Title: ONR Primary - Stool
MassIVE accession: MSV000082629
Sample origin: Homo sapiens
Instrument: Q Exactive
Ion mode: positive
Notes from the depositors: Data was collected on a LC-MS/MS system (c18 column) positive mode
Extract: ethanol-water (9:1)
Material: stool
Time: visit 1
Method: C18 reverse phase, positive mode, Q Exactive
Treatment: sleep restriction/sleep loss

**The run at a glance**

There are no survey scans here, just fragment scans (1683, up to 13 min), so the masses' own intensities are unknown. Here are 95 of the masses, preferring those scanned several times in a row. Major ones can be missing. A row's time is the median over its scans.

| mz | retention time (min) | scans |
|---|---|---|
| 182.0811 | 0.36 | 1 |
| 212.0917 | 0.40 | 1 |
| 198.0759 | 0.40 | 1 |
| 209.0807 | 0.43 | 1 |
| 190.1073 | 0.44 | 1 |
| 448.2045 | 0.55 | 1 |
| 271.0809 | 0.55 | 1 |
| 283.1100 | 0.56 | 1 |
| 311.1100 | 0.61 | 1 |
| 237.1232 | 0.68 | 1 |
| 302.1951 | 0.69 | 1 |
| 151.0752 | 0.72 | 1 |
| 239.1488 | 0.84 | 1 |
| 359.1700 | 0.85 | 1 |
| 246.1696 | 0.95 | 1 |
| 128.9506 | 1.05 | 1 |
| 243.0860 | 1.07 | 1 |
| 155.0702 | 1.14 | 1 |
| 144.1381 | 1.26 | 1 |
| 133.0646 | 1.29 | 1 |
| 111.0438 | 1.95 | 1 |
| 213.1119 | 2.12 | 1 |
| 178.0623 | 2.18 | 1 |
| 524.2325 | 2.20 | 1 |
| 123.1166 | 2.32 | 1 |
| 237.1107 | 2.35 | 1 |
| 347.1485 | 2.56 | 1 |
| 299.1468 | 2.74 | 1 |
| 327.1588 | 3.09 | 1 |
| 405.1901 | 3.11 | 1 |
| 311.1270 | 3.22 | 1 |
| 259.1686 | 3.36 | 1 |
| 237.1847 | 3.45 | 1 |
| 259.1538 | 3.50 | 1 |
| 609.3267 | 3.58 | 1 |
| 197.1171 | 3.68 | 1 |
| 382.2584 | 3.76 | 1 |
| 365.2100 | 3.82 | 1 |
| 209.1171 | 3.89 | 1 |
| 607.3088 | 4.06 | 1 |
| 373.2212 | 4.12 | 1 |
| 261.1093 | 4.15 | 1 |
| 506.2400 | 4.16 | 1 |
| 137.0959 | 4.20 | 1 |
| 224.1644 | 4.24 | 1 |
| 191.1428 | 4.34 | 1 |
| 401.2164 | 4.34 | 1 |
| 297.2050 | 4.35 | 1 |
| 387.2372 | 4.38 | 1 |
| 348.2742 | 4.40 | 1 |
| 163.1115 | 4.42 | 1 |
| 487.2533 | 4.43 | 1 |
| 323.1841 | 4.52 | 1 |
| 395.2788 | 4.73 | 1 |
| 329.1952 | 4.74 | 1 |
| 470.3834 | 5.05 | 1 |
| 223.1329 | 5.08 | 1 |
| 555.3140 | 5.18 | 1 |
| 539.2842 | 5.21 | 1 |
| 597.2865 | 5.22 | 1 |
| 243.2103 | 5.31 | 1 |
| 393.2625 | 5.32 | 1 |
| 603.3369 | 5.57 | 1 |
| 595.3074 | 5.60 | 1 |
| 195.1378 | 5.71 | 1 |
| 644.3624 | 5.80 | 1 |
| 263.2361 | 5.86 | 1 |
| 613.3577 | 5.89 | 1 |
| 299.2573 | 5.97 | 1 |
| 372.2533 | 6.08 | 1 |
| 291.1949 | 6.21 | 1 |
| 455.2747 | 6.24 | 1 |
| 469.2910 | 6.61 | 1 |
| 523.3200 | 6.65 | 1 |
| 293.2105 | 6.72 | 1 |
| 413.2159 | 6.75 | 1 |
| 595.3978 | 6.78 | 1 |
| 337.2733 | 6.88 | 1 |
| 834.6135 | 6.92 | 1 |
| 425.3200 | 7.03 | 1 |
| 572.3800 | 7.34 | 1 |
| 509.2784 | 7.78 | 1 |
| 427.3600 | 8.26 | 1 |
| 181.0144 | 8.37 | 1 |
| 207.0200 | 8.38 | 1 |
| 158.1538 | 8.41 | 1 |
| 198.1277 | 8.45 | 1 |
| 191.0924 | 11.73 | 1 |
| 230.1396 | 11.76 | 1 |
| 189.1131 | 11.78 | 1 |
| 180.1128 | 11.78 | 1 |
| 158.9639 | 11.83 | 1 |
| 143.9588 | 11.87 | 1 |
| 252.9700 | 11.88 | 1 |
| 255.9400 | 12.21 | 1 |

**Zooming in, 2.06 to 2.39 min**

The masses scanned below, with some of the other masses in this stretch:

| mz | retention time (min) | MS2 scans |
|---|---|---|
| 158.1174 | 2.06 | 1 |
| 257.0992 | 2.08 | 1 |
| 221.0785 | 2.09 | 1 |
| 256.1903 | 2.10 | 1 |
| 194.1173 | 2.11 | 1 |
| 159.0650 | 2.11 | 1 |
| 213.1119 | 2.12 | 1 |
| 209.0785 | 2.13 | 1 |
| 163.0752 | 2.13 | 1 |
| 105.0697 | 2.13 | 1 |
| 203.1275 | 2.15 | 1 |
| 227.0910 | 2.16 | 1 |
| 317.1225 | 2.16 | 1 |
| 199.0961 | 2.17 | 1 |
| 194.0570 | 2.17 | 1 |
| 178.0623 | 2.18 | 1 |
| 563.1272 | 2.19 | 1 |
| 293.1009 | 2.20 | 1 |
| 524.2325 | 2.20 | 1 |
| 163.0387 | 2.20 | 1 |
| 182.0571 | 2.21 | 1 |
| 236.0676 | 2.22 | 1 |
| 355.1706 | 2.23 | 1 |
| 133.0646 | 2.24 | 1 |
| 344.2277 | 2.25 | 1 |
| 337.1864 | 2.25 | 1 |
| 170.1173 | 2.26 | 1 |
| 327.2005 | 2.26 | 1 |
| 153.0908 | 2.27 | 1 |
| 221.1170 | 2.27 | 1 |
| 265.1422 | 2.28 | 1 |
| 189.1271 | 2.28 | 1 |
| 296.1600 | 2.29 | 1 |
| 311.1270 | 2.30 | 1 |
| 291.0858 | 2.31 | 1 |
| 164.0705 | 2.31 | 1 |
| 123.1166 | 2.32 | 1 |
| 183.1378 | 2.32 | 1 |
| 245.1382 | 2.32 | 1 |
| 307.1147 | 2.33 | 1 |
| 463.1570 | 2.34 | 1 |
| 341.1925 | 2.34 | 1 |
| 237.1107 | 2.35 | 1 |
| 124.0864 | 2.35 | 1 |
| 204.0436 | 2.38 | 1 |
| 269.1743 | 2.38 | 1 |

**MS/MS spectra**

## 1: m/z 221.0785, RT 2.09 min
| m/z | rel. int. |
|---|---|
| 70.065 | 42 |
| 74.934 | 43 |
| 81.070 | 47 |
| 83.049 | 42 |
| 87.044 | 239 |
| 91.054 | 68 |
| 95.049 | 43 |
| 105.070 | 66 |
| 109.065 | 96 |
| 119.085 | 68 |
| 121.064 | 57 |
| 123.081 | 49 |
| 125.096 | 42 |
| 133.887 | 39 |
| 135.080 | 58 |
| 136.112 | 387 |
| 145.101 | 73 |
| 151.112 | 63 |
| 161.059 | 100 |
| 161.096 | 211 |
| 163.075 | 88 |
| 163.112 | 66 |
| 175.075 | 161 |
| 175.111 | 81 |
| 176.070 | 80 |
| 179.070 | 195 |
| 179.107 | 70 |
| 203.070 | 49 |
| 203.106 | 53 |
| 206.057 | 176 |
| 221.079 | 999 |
Low-mass fragments fit 135.080 C9H11O+, 125.096 C8H13O+, 123.081 C8H11O+, 121.064 C8H9O+, 119.085 C9H11+, 109.065 C7H9O+, 105.070 C8H9+, 95.049 C6H7O+, 91.054 C7H7+, 87.044 C4H7O2+, 83.049 C5H7O+, 81.070 C6H9+, 70.065 C4H8N+. Possible markers: 91.054 (benzyl or tropylium).

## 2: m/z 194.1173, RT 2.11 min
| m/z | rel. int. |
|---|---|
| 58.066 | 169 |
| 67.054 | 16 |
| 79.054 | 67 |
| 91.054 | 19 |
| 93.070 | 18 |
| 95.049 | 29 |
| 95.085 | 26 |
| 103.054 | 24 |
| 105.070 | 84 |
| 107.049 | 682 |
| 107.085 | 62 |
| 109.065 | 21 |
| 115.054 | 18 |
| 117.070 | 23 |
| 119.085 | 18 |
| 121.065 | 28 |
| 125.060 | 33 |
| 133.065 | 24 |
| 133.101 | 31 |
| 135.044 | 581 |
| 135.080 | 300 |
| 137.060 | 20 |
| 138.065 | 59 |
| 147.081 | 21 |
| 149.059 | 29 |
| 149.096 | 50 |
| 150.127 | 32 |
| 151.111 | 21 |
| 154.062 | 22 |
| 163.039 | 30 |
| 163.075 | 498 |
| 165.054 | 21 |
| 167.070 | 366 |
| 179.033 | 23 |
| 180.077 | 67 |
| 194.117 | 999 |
Likely formula C11H15NO2 ([M+H]+, ion C11H16NO2+). Confidence 0.85.
Peaks: 58.066: C3H8N+ (loss of C8H8O2); 79.054: C6H7+ (loss of C5H9NO2); 95.049: C6H7O+ (loss of C5H9NO); 105.070: C8H9+ (loss of C3H7NO2); 107.049: C7H7O+ (loss of C4H9NO); 107.085: C8H11+ (loss of C3H5NO2); 121.065: C8H9O+ (loss of C3H7NO); 125.060: C7H9O2+ (loss of C4H7N); 133.101: C10H13+ (loss of CH3NO2); 135.044: C8H7O2+ (loss of C3H9N); 135.080: C9H11O+ (loss of C2H5NO); 149.059: C9H9O2+ (loss of C2H7N); 149.096: C10H13O+ (loss of CH3NO); 150.127: C10H16N+ (loss of CO2); 163.075: C10H11O2+ (loss of CH5N); 194.117: C11H16NO2+ (precursor)
Possible structures for C11H15NO2 [M+H]+ (probability): 3,4-Methylenedioxy-N-methylamphetamine (MDMA), CNC(C)Cc1ccc2c(c1)OCO2: 21%; 1-(3H-1,2-benzodioxol-6-yl)-N-methylpropan-2-amine, CNC(C)Cc1ccc2c(c1)OOC2: 6%; something else: 73%

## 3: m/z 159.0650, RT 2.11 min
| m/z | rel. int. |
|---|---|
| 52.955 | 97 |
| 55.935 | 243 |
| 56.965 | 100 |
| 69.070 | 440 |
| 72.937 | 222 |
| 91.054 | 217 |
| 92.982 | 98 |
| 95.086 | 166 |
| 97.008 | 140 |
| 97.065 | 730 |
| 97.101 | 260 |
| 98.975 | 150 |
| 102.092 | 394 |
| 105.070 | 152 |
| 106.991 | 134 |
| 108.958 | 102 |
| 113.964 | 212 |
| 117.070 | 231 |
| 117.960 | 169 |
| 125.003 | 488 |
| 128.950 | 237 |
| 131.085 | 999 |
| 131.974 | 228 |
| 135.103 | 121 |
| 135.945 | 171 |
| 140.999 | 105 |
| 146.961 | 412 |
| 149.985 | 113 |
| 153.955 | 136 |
Best ion formula, uncertain: C7H11O4+.

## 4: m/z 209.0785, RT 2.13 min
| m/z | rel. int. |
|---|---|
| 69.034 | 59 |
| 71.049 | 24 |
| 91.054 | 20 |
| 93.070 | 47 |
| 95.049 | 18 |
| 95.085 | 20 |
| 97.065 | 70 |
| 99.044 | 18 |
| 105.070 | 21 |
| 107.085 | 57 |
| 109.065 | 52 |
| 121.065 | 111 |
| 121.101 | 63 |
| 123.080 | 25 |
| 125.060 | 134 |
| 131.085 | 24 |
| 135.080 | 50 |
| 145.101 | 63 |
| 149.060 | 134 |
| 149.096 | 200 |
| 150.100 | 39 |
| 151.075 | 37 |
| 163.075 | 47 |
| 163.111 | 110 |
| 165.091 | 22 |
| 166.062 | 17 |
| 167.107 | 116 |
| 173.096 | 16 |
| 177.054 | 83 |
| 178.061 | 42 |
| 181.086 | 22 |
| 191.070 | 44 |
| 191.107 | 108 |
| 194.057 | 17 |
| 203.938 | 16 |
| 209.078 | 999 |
Low-mass fragments fit 125.060 C7H9O2+, 123.080 C8H11O+, 109.065 C7H9O+, 107.085 C8H11+, 99.044 C5H7O2+, 97.065 C6H9O+, 95.085 C7H11+, 95.049 C6H7O+, 93.070 C7H9+, 71.049 C4H7O+, 69.034 C4H5O+.

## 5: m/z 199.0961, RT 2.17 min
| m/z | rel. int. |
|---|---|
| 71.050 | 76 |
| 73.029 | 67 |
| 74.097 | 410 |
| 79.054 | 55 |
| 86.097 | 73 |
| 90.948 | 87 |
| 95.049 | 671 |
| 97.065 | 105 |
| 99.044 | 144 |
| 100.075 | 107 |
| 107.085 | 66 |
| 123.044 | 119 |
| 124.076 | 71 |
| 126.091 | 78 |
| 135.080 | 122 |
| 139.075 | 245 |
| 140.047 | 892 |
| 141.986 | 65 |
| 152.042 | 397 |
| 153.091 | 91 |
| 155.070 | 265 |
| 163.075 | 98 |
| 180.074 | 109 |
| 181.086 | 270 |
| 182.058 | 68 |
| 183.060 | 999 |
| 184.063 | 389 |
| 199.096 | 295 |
Likely formula C10H14O4 ([M+H]+, ion C10H15O4+). Confidence 0.88.
Peaks: 71.050: C4H7O+ (loss of C6H8O3); 73.029: C3H5O2+ (loss of C7H10O2); 79.054: C6H7+ (loss of C4H8O4); 95.049: C6H7O+ (loss of C4H8O3); 97.065: C6H9O+ (loss of C4H6O3); 99.044: C5H7O2+ (loss of C5H8O2); 107.085: C8H11+ (loss of C2H4O4); 123.044: C7H7O2+ (loss of C3H8O2); 135.080: C9H11O+ (loss of CH2O2 + H2O); 139.075: C8H11O2+ (loss of C2H4O2); 140.047: C7H8O3+•; 153.091: C9H13O2+ (loss of CH2O2); 155.070: C8H11O3+ (loss of C2H4O); 163.075: C10H11O2+ (loss of 2 H2O); 181.086: C10H13O3+ (loss of H2O); 199.096: C10H15O4+ (precursor)

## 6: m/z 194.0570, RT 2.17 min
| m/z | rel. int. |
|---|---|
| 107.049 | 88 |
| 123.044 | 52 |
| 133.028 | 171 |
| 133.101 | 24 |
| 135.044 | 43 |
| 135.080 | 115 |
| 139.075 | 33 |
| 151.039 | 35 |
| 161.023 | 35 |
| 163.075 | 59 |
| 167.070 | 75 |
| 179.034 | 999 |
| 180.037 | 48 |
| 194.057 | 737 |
Likely calcium adduct ion: CaC4H14N2O4+. Confidence 0.63.

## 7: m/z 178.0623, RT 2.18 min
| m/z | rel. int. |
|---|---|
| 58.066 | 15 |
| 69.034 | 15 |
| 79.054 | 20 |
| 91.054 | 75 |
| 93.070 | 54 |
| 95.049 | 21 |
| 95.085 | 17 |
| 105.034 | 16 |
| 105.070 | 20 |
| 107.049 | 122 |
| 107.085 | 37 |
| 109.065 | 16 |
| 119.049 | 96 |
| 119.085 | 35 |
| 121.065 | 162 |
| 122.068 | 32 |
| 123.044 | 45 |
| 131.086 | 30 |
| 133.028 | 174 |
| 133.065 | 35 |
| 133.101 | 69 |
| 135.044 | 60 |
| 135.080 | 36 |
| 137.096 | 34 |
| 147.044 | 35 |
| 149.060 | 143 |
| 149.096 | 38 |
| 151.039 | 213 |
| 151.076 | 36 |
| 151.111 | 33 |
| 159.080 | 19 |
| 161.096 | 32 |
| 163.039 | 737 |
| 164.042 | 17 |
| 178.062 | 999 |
Low-mass fragments fit 123.044 C7H7O2+, 121.065 C8H9O+, 107.049 C7H7O+. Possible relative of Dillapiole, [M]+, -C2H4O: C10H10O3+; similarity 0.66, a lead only.

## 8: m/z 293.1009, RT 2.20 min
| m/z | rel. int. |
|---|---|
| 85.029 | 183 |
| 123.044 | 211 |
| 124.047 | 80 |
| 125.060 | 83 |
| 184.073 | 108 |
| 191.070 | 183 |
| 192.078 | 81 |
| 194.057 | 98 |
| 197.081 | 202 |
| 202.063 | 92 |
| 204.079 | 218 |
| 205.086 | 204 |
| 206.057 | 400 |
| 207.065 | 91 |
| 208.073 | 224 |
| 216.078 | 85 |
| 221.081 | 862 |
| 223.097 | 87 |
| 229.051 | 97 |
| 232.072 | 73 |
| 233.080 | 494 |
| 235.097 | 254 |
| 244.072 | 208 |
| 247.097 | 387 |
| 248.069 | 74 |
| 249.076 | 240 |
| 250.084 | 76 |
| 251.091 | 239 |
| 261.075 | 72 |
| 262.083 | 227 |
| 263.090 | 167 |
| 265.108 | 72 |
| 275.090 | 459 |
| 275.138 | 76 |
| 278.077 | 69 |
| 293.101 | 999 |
Best ion formula, uncertain: C15H17O6+. Another ion of the same compound would help confirm this. Confidence 0.76.
Peaks: 85.029: C4H5O2+; 123.044: C7H7O2+ (loss of C8H10O4); 125.060: C7H9O2+ (loss of C8H8O4); 191.070: C11H11O3+ (loss of C4H6O3); 194.057: C10H10O4+•; 197.081: C10H13O4+ (loss of C5H4O2); 202.063: C12H10O3+•; 204.079: C12H12O3+•; 205.086: C12H13O3+ (loss of C3H4O3); 206.057: C11H10O4+•; 207.065: C11H11O4+ (loss of C4H6O2); 208.073: C11H12O4+•; 221.081: C12H13O4+ (loss of C3H4O2); 223.097: C12H15O4+ (loss of C3H2O2); 233.080: C13H13O4+ (loss of C2H4O2); 235.097: C13H15O4+ (loss of C2H2O2); 244.072: C14H12O4+•; 247.097: C14H15O4+ (loss of CH2O2); 249.076: C13H13O5+ (loss of C2H4O); 251.091: C13H15O5+ (loss of C2H2O); 261.075: C14H13O5+ (loss of CH4O); 262.083: C14H14O5+•; 293.101: C15H17O6+ (precursor)

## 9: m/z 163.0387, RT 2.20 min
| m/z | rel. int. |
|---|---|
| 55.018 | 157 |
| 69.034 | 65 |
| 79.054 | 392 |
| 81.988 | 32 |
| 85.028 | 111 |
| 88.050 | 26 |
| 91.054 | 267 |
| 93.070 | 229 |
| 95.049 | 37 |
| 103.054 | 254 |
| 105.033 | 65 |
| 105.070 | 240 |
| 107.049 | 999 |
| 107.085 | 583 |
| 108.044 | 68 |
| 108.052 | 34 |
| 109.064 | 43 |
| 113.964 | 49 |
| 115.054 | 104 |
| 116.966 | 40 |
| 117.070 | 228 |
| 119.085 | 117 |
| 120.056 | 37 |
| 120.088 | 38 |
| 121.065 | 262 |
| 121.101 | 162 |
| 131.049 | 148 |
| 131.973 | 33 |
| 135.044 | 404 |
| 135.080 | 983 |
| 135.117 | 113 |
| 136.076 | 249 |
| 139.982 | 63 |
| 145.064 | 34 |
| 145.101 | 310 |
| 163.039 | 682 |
Ion formula C9H7O3+; adduct and structure open.

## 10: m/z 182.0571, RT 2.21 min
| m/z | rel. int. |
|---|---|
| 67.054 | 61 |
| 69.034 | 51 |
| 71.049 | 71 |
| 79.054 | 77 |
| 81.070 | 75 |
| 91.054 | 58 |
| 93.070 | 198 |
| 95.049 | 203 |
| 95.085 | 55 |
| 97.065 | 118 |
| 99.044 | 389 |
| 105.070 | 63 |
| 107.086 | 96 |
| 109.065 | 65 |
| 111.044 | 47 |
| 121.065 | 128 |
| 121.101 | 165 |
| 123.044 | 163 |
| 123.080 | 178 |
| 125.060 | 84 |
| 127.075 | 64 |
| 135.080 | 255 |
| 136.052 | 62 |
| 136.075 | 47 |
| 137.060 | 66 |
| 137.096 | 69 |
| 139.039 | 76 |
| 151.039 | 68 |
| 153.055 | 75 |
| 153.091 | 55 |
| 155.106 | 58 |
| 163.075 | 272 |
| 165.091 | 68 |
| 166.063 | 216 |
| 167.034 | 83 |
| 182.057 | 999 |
Precursor loses CH2O2 to 136.052. Low-mass fragments fit 153.055 C8H9O3+, 139.039 C7H7O3+, 125.060 C7H9O2+, 123.044 C7H7O2+, 121.065 C8H9O+, 111.044 C6H7O2+, 109.065 C7H9O+, 105.070 C8H9+, 99.044 C5H7O2+, 91.054 C7H7+, 79.054 C6H7+, 71.049 C4H7O+, 69.034 C4H5O+, 67.054 C5H7+.

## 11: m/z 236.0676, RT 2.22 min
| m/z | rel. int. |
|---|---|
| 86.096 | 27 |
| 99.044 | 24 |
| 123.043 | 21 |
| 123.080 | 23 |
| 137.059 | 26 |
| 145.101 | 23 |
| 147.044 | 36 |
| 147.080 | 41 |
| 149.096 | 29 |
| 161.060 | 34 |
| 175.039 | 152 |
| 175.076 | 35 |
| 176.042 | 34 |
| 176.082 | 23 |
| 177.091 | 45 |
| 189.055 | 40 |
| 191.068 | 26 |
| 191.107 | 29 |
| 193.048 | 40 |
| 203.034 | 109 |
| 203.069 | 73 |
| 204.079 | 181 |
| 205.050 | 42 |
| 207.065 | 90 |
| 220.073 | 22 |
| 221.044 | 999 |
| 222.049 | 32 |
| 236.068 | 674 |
Formula candidates: C8H15NO5P+ 0.26.

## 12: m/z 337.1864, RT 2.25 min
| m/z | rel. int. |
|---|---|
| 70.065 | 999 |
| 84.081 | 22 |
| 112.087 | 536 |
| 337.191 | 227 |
Likely formula C16H24N4O4 ([M+H]+, ion C16H25N4O4+). A better scan would help confirm this. Confidence 0.80.
Peaks: 70.065: C4H8N+; 112.087: C5H10N3+; 337.191: C16H25N4O4+ (precursor)

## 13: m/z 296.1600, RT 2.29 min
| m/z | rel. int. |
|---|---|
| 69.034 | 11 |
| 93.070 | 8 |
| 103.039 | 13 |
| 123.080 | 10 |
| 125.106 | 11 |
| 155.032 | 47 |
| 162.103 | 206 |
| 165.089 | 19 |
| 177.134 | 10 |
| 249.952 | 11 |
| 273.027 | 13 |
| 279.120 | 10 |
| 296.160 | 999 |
Low-mass fragments fit 162.103 C9H12N3+, 103.039 C4H7O3+, 69.034 C4H5O+. Formula candidates: C14H22N3O4+ 0.35.

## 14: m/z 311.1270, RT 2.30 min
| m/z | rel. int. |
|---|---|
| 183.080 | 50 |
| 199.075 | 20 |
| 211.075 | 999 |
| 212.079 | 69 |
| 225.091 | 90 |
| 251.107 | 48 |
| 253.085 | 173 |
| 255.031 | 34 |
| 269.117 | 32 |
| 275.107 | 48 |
Likely formula C19H18O4 ([M+H]+, ion C19H19O4+). Confidence 0.81.
Peaks: 183.080: C13H11O+ (loss of C6H8O3); 211.075: C14H11O2+ (loss of C5H8O2); 225.091: C15H13O2+ (loss of C4H6O2); 251.107: C17H15O2+ (loss of C2H4O2); 253.085: C16H13O3+ (loss of C3H6O); 275.107: C19H15O2+ (loss of 2 H2O)
Possible structures for C19H18O4 [M+H]+ (probability): O=C1CCc2ccc(O)c(c2)-c2cc(ccc2O)CCC(=O)C1 (in silico): 11%; O=C1C=CC(O)Cc2ccc(O)c(c2)-c2cc(ccc2O)CC1: 6%; something else: 83%

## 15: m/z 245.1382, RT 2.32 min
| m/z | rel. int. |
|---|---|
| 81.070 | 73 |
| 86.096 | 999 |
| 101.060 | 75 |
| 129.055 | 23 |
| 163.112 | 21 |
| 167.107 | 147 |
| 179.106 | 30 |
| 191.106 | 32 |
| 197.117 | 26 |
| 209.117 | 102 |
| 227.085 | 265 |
Precursor loses 2 H2O to 209.117. Low-mass fragments fit 167.107 C10H15O2+, 101.060 C5H9O2+, 86.096 C5H12N+, 81.070 C6H9+. Possible markers: 86.096 (leucine or isoleucine immonium).

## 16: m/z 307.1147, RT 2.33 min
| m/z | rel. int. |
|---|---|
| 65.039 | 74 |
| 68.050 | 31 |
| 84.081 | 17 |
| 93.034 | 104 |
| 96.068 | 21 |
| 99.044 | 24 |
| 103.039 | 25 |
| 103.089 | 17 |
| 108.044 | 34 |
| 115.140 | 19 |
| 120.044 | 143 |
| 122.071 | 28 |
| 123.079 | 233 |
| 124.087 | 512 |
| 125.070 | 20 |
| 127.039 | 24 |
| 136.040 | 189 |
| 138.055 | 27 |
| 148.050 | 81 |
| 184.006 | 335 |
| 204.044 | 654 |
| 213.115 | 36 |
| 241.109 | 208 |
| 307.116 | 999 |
Low-mass fragments fit 124.087 C6H10N3+, 93.034 C6H5O+, 65.039 C5H5+.

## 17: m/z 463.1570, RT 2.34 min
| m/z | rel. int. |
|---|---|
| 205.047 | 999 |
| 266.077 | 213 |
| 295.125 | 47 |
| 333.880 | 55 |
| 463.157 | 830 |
Best ion formula, uncertain: C21H28NaO10+. Confidence 0.81.
Peaks: 205.047: C9H10NaO4+; 266.077: C11H15NaO6+•; 463.157: C21H28NaO10+ (precursor)

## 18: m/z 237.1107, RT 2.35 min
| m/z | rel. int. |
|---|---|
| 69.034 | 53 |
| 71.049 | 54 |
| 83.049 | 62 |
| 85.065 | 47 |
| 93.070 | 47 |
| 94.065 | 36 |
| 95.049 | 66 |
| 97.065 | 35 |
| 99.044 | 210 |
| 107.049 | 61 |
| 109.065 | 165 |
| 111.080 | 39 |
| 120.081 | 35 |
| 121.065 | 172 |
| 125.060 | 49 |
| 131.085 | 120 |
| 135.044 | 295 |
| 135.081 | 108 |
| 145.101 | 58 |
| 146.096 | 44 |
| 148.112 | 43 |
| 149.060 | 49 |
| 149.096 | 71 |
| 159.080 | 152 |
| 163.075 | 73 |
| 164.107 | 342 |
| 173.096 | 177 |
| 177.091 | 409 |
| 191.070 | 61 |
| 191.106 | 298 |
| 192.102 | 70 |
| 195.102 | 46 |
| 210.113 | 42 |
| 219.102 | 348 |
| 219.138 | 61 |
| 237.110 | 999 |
Precursor loses C2H2O to 195.102, CH2O2 to 191.106, C2H6O to 191.070, CH2O2 + H2O to 173.096. Low-mass fragments fit 164.107 C10H14NO+, 146.096 C10H12N+, 145.101 C11H13+, 135.081 C9H11O+, 131.085 C10H11+, 125.060 C7H9O2+, 121.065 C8H9O+, 120.081 C8H10N+, 111.080 C7H11O+, 109.065 C7H9O+, 107.049 C7H7O+, 99.044 C5H7O2+, 97.065 C6H9O+, 95.049 C6H7O+, 94.065 C6H8N+, 93.070 C7H9+, 85.065 C5H9O+, 83.049 C5H7O+, 71.049 C4H7O+, 69.034 C4H5O+.

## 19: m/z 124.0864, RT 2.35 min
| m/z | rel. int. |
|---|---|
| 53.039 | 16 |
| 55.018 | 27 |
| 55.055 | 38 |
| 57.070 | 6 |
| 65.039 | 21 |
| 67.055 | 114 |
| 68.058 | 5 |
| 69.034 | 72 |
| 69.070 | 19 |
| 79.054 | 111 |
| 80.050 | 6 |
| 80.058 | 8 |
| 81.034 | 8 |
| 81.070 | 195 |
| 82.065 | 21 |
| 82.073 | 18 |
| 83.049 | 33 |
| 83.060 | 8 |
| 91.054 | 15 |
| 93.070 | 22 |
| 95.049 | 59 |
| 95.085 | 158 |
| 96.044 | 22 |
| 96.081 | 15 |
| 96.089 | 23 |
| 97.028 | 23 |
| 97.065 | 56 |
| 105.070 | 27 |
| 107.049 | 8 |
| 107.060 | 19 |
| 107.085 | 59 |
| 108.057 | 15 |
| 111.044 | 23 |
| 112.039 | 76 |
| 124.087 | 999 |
Likely formula C6H9N3 ([M+H]+, ion C6H10N3+).

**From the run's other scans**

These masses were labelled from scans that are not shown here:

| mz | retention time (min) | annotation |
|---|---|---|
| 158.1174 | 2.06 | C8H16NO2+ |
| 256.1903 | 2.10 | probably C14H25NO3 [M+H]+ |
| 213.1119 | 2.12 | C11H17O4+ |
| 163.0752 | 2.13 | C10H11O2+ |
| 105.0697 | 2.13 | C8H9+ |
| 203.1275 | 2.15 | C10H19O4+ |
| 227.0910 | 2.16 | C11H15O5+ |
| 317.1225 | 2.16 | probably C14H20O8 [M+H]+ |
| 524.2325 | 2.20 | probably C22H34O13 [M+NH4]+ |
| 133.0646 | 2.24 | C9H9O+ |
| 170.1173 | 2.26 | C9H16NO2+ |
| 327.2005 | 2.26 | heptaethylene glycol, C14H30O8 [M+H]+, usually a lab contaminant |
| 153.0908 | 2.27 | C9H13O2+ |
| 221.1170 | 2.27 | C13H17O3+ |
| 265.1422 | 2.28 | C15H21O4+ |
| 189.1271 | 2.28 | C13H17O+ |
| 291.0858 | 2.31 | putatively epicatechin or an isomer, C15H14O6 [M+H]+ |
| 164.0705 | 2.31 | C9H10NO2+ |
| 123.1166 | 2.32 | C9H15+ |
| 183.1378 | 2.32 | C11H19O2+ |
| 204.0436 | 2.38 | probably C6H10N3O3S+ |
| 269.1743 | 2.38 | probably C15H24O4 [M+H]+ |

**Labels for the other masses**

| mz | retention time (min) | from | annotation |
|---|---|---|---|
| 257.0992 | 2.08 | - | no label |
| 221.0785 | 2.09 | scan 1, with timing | probably [M+Na]+ of the molecule that gives 199.0961 (C10H14O4) |
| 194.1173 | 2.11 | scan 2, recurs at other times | probably C11H15NO2 [M+H]+ (perhaps background, or a peak's tail) |
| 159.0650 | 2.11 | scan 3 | tentatively C7H11O4+ |
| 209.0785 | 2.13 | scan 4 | no label |
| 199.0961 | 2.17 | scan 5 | probably C10H14O4 [M+H]+ |
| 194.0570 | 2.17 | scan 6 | probably a calcium adduct ion |
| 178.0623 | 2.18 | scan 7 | no label |
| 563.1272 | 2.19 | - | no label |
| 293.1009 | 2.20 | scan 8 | tentatively C15H17O6+ |
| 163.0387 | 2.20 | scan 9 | probably C9H7O3+ |
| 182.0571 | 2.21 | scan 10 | no label |
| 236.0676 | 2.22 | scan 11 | no label |
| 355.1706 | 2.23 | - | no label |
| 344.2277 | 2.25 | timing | probably [M+NH4]+ of the molecule that gives 327.2005 (heptaethylene glycol), usually a lab contaminant |
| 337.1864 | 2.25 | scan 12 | probably C16H24N4O4 [M+H]+ |
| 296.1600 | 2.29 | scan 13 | no label |
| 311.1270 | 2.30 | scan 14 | probably C19H18O4 [M+H]+ |
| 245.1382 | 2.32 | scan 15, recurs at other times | no label (perhaps background, or a peak's tail) |
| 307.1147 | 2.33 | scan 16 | no label |
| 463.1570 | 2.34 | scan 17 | tentatively C21H28NaO10+ |
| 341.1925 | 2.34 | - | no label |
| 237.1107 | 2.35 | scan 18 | no label |
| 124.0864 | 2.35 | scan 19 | probably C6H9N3 [M+H]+ |

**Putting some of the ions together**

- At 2.17 min, 2 masses probably come from one molecule, C10H14O4: 199.0961 [M+H]+ and 221.0785 [M+Na]+.
- At 2.26 min, 2 masses probably come from one molecule, heptaethylene glycol (C14H30O8), usually a lab contaminant: 327.2005 [M+H]+ and 344.2277 [M+NH4]+.